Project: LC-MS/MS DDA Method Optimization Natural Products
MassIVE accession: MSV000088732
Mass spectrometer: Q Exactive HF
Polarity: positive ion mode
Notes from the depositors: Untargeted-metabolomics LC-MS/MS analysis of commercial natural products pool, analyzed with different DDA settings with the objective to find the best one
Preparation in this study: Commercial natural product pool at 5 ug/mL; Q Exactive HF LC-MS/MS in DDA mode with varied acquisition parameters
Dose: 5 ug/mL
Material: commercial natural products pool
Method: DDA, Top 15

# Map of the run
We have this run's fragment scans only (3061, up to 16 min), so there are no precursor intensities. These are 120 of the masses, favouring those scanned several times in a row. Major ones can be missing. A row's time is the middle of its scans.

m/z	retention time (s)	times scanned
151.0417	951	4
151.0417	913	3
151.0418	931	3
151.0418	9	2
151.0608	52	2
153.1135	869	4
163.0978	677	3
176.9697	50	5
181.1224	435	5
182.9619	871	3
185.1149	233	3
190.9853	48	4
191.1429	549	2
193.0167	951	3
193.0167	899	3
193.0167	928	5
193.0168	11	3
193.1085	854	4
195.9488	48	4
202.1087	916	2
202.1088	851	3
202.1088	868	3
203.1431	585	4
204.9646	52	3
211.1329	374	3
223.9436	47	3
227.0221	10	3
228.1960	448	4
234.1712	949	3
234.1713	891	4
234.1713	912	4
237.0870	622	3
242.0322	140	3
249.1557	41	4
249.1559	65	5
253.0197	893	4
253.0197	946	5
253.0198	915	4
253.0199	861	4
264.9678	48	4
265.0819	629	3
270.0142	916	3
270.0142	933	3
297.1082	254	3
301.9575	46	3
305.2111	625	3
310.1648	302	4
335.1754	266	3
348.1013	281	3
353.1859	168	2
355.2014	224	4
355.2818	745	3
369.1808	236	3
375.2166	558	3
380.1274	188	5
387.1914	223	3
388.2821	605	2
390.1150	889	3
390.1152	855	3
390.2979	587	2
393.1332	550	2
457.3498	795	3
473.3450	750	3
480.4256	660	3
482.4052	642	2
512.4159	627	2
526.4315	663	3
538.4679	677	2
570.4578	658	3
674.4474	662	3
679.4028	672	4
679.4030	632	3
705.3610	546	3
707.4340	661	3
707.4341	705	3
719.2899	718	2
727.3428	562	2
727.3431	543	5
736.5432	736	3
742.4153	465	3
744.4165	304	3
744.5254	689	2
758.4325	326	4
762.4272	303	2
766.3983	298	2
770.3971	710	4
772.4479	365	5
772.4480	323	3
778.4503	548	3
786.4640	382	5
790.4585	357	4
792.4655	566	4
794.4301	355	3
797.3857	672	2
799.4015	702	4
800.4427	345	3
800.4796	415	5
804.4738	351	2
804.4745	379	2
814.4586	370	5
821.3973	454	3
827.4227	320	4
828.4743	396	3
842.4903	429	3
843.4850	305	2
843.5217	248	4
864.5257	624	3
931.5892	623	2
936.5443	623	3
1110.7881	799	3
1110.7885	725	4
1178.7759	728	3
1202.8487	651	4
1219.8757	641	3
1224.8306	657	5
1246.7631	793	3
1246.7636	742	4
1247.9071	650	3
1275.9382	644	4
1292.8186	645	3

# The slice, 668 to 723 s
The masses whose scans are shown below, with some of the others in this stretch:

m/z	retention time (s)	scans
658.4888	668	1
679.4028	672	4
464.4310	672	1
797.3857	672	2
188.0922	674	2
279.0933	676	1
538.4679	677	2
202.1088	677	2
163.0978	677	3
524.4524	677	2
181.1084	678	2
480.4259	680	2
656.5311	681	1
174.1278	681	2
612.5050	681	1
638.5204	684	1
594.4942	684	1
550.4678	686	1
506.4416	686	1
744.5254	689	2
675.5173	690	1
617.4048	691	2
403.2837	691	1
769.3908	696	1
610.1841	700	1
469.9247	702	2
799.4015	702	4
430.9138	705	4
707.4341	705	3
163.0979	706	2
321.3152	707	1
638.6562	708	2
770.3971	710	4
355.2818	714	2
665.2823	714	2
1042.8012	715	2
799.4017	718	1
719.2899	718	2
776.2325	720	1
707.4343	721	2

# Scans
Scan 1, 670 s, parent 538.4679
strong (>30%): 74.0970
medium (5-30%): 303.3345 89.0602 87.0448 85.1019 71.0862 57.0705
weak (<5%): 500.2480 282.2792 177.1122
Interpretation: Tentative composition C29H64NO7+. Estimated probability 0.80.
Peak formulas, by exact mass: 282.2792 = C18H36NO+; 87.0448 = C4H7O2+; 85.1019 = C6H13+; 71.0862 = C5H11+; 57.0705 = C4H9+

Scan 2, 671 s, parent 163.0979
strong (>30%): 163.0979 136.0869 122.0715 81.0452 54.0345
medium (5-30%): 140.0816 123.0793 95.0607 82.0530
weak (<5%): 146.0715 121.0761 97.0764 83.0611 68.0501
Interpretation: Ion formula C8H11N4+; adduct and structure open. Estimated probability 1.00.
Peak formulas, by exact mass: 163.0979 = precursor; 136.0869 = C7H10N3+ (loss of HCN); 122.0715 = C6H8N3+ (loss of C2H3N); 95.0607 = C5H7N2+ (loss of C3H4N2); 81.0452 = C4H5N2+ (loss of C4H6N2); 54.0345 = C3H4N+

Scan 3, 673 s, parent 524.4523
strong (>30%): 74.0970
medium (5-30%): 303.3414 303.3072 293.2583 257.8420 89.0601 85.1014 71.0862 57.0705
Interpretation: Ion formula C28H62NO7+; adduct and structure open. This scan alone may not settle the call. Estimated probability 0.94.
Peak formulas, by exact mass: 85.1014 = C6H13+; 71.0862 = C5H11+; 57.0705 = C4H9+

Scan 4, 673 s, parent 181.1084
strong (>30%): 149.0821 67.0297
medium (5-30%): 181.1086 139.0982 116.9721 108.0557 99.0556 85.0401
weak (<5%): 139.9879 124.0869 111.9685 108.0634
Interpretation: Tentative composition C8H13N4O+. Estimated probability 0.81.
Peak formulas, by exact mass: 181.1086 = precursor; 149.0821 = C7H9N4+ (loss of CH4O); 139.0982 = C6H11N4+ (loss of C2H2O); 108.0557 = C5H6N3+ (loss of C3H7NO); 99.0556 = C4H7N2O+ (loss of C4H6N2); 85.0401 = C3H5N2O+ (loss of C5H8N2); 67.0297 = C3H3N2+

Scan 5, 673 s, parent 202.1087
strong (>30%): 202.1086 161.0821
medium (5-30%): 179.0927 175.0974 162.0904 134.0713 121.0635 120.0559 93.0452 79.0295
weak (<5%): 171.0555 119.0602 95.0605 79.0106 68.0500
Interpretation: Ion formula C10H12N5+; adduct and structure open. Estimated probability 0.99.
Peak formulas, by exact mass: 202.1086 = precursor; 175.0974 = C9H11N4+ (loss of HCN); 161.0821 = C8H9N4+ (loss of C2H3N); 134.0713 = C7H8N3+ (loss of C3H4N2); 120.0559 = C6H6N3+ (loss of C4H6N2); 119.0602 = C7H7N2+ (loss of C3H5N3); 93.0452 = C5H5N2+; 79.0295 = C4H3N2+

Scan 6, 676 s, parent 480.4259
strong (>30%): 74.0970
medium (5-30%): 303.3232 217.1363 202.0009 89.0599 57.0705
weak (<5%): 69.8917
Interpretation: Tentative composition C26H58NO6+. Estimated probability 0.85. Likely class: Organooxygen compounds. This scan alone may not settle the call.
Peak formulas, by exact mass: 57.0705 = C4H9+

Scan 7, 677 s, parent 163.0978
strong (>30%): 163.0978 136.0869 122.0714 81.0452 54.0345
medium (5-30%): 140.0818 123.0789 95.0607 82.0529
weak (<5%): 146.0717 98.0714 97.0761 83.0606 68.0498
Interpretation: Ion formula C8H11N4+; adduct and structure open. Estimated probability 1.00.
Peak formulas, by exact mass: 163.0978 = precursor; 136.0869 = C7H10N3+ (loss of HCN); 122.0714 = C6H8N3+ (loss of C2H3N); 95.0607 = C5H7N2+ (loss of C3H4N2); 81.0452 = C4H5N2+ (loss of C4H6N2); 54.0345 = C3H4N+

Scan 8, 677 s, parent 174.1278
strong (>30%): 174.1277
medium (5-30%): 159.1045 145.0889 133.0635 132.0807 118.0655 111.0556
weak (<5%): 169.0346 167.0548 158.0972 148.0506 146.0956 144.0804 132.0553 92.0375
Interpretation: [M+H]+ of C12H15N, probably 2,2,4-Trimethyl-1,2-dihydroquinoline, CC1=CC(C)(C)Nc2ccccc21. Estimated probability 0.84. Likely class: Quinolines and derivatives.
Structure candidates for C12H15N [M+H]+, most likely first: 2,2,4-Trimethyl-1,2-dihydroquinoline, CC1=CC(C)(C)Nc2ccccc21 0.84; not listed 0.16
Peak formulas, by exact mass: 174.1277 = precursor; 159.1045 = C11H13N+•; 158.0972 = C11H12N+ (loss of CH4); 145.0889 = C10H11N+•; 144.0804 = C10H10N+ (loss of C2H6); 132.0807 = C9H10N+ (loss of C3H6); 118.0655 = C8H8N+ (loss of C4H8)

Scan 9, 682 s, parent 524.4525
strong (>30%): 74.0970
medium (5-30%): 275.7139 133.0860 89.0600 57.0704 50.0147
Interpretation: Ion formula C28H62NO7+; adduct and structure open. This scan alone may not settle the call. Estimated probability 0.95.
Peak formulas, by exact mass: 57.0704 = C4H9+

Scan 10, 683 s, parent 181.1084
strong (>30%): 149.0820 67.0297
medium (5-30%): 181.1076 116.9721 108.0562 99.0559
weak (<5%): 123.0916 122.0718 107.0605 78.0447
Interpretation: Tentative composition C8H13N4O+. Estimated probability 0.81.
Peak formulas, by exact mass: 181.1076 = precursor; 149.0820 = C7H9N4+ (loss of CH4O); 108.0562 = C5H6N3+ (loss of C3H7NO); 99.0559 = C4H7N2O+ (loss of C4H6N2); 67.0297 = C3H3N2+

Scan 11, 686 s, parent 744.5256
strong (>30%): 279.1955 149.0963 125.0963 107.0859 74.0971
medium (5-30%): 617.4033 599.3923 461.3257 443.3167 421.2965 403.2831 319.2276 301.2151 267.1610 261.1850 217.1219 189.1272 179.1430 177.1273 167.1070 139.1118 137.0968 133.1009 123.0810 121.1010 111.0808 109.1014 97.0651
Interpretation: Ion formula C40H74NO11+; adduct and structure open. Estimated probability 0.99.
Peak formulas, by exact mass: 421.2965 = C25H41O5+; 319.2276 = C20H31O3+; 279.1955 = C17H27O3+; 261.1850 = C17H25O2+; 217.1219 = C14H17O2+; 189.1272 = C13H17O+; 179.1430 = C12H19O+; 177.1273 = C12H17O+; 167.1070 = C10H15O2+; 149.0963 = C10H13O+; 139.1118 = C9H15O+; 137.0968 = C9H13O+; 133.1009 = C10H13+; 125.0963 = C8H13O+; 123.0810 = C8H11O+; 121.1010 = C9H13+; 111.0808 = C7H11O+; 109.1014 = C8H13+; 107.0859 = C8H11+; 97.0651 = C6H9O+

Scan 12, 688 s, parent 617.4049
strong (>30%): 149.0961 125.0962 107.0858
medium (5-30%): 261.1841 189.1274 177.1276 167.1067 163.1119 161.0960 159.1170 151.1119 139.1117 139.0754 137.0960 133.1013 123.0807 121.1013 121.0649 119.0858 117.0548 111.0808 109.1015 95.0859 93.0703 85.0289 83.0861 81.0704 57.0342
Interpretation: Tentative composition C36H57O8+. Estimated probability 0.58.
Peak formulas, by exact mass: 189.1274 = C13H17O+; 177.1276 = C12H17O+; 167.1067 = C10H15O2+; 163.1119 = C11H15O+; 161.0960 = C11H13O+; 159.1170 = C12H15+; 151.1119 = C10H15O+; 149.0961 = C10H13O+; 139.1117 = C9H15O+; 139.0754 = C8H11O2+; 137.0960 = C9H13O+; 133.1013 = C10H13+; 125.0962 = C8H13O+; 123.0807 = C8H11O+; 121.1013 = C9H13+; 121.0649 = C8H9O+; 119.0858 = C9H11+; 117.0548 = C5H9O3+; 111.0808 = C7H11O+; 109.1015 = C8H13+; 107.0858 = C8H11+; 95.0859 = C7H11+; 93.0703 = C7H9+; 85.0289 = C4H5O2+; 83.0861 = C6H11+; 81.0704 = C6H9+; 57.0342 = C3H5O+

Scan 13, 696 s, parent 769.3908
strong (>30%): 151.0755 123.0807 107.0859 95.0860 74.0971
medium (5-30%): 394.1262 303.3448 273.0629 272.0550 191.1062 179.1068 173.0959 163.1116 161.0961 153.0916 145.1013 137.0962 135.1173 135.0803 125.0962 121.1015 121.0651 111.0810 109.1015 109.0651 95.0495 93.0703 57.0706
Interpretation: C41H57N2O12+; most likely C41H56N2O12 as [M+H]+. No structure assigned. Estimated probability 0.86.
Structure candidates for C41H56N2O12 [M+H]+, most likely first: CCN(CC)C(=O)COc1cc2c(O)c3c(O)c(C)c4c(c13)C(=O)C(C)(OC=CC(OC)C(C)C(O)C(C)C(O)C(C)C(O)C(C)C=CC=C(C)C(=O)N2)O4 0.29; CCCNCc1c2c(O)c3c(O)c(C)c4c(c3c1O)C(=O)C(C)(OC=CC(OC)C(C)C(OC(C)=O)C(C)C(O)C(C)C(O)C(C)C=CC=C(C)C(=O)N2)O4 0.07; not listed 0.64
Peak formulas, by exact mass: 394.1262 = C19H22O9+•; 272.0550 = C14H10NO5+; 191.1062 = C12H15O2+; 179.1068 = C11H15O2+; 173.0959 = C12H13O+; 163.1116 = C11H15O+; 161.0961 = C11H13O+; 153.0916 = C9H13O2+; 151.0755 = C9H11O2+; 145.1013 = C11H13+; 137.0962 = C9H13O+; 135.1173 = C10H15+; 135.0803 = C9H11O+; 125.0962 = C8H13O+; 123.0807 = C8H11O+; 121.1015 = C9H13+; 121.0651 = C8H9O+; 111.0810 = C7H11O+; 109.1015 = C8H13+; 109.0651 = C7H9O+; 107.0859 = C8H11+; 95.0860 = C7H11+; 95.0495 = C6H7O+; 93.0703 = C7H9+; 74.0971 = C4H12N+; 57.0706 = C4H9+

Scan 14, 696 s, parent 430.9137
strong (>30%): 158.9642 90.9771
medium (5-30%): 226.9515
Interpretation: Likely salt cluster ion. Estimated probability 0.84.

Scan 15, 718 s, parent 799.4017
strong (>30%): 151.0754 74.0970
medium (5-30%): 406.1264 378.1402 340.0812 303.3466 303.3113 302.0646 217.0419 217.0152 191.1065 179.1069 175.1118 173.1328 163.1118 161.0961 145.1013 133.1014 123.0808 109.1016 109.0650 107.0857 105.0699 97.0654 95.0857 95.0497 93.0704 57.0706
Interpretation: Tentative composition C42H59N2O13+. Estimated probability 0.61.
Peak formulas, by exact mass: 406.1264 = C20H22O9+•; 378.1402 = C15H24NO10+; 340.0812 = C18H14NO6+; 302.0646 = C12H14O9+•; 191.1065 = C12H15O2+; 179.1069 = C11H15O2+; 175.1118 = C12H15O+; 173.1328 = C13H17+; 163.1118 = C11H15O+; 161.0961 = C11H13O+; 151.0754 = C9H11O2+; 145.1013 = C11H13+; 133.1014 = C10H13+; 123.0808 = C8H11O+; 109.1016 = C8H13+; 109.0650 = C7H9O+; 107.0857 = C8H11+; 105.0699 = C8H9+; 97.0654 = C6H9O+; 95.0857 = C7H11+; 95.0497 = C6H7O+; 93.0704 = C7H9+; 74.0970 = C4H12N+; 57.0706 = C4H9+

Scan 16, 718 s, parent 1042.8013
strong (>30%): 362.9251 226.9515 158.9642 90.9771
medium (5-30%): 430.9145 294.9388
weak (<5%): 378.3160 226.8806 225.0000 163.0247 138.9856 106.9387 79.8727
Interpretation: Likely salt cluster ion. Estimated probability 0.90.

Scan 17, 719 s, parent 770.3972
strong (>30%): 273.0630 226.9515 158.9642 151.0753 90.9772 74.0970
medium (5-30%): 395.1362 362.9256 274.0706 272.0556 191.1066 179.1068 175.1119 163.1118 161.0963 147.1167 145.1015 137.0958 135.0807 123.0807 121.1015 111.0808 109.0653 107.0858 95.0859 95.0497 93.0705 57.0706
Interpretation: By mass alone: 163.1118 C11H15O+, 147.1167 C11H15+, 145.1015 C11H13+, 135.0807 C9H11O+, 123.0807 C8H11O+, 121.1015 C9H13+, 111.0808 C7H11O+, 109.0653 C7H9O+, 107.0858 C8H11+, 95.0859 C7H11+, 95.0497 C6H7O+, 93.0705 C7H9+, 74.0970 C4H12N+. No confident formula. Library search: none.

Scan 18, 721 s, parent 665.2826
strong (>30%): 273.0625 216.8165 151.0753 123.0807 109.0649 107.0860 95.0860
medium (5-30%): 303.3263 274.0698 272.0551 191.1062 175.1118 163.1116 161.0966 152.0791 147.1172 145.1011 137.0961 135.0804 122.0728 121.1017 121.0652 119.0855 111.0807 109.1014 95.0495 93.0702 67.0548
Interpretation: By mass alone: 163.1116 C11H15O+, 147.1172 C11H15+, 145.1011 C11H13+, 137.0961 C9H13O+, 135.0804 C9H11O+, 123.0807 C8H11O+, 121.1017 C9H13+, 121.0652 C8H9O+, 119.0855 C9H11+, 111.0807 C7H11O+, 109.1014 C8H13+, 109.0649 C7H9O+, 107.0860 C8H11+, 95.0860 C7H11+, 95.0495 C6H7O+, 93.0702 C7H9+, 67.0548 C5H7+. No confident formula. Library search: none.

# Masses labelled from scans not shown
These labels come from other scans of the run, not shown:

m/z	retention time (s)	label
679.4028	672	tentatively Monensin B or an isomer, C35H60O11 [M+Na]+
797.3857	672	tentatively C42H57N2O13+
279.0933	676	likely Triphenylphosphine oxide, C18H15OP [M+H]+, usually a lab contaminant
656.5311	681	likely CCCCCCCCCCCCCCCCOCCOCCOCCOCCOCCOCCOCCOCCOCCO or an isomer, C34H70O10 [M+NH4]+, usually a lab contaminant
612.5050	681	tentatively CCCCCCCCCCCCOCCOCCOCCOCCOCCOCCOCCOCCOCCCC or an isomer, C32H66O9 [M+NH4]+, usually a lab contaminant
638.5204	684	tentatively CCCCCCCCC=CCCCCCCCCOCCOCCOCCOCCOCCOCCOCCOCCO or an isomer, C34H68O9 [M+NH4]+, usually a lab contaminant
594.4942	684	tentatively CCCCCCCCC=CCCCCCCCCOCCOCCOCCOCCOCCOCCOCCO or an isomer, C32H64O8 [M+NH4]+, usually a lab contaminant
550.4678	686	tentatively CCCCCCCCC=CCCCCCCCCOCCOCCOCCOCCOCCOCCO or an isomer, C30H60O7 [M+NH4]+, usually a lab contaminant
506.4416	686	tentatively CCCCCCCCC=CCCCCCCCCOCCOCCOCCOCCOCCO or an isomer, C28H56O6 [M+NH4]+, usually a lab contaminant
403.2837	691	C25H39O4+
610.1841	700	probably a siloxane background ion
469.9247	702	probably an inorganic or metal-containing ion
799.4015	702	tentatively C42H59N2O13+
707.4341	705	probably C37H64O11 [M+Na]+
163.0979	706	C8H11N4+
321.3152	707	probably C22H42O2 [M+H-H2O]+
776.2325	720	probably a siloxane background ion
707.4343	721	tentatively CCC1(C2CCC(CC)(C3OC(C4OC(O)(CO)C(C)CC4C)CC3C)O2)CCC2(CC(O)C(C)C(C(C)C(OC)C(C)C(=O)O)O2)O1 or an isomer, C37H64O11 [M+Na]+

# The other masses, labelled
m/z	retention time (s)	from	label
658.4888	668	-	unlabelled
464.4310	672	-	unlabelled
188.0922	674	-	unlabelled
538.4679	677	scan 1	tentatively C29H64NO7+
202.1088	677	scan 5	C10H12N5+
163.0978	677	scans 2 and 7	C8H11N4+
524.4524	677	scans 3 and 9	probably C28H62NO7+, in a PEG-type series, so probably a contaminant
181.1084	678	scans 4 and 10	tentatively C8H13N4O+
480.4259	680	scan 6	tentatively C26H58NO6+, in a PEG-type series, so probably a contaminant
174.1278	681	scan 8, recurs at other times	likely 2,2,4-Trimethyl-1,2-dihydroquinoline, C12H15N [M+H]+, usually a lab contaminant (perhaps background, or a peak's tail)
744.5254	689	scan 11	C40H74NO11+
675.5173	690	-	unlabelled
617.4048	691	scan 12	tentatively C36H57O8+
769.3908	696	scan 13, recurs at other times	probably C41H56N2O12 [M+H]+ (perhaps background, or a peak's tail)
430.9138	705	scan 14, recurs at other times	probably a salt cluster ion (perhaps background, or a peak's tail)
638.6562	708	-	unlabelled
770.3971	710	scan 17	unlabelled
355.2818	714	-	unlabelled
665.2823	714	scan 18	unlabelled
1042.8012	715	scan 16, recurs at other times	probably a salt cluster ion (perhaps background, or a peak's tail)
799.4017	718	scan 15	tentatively C42H59N2O13+
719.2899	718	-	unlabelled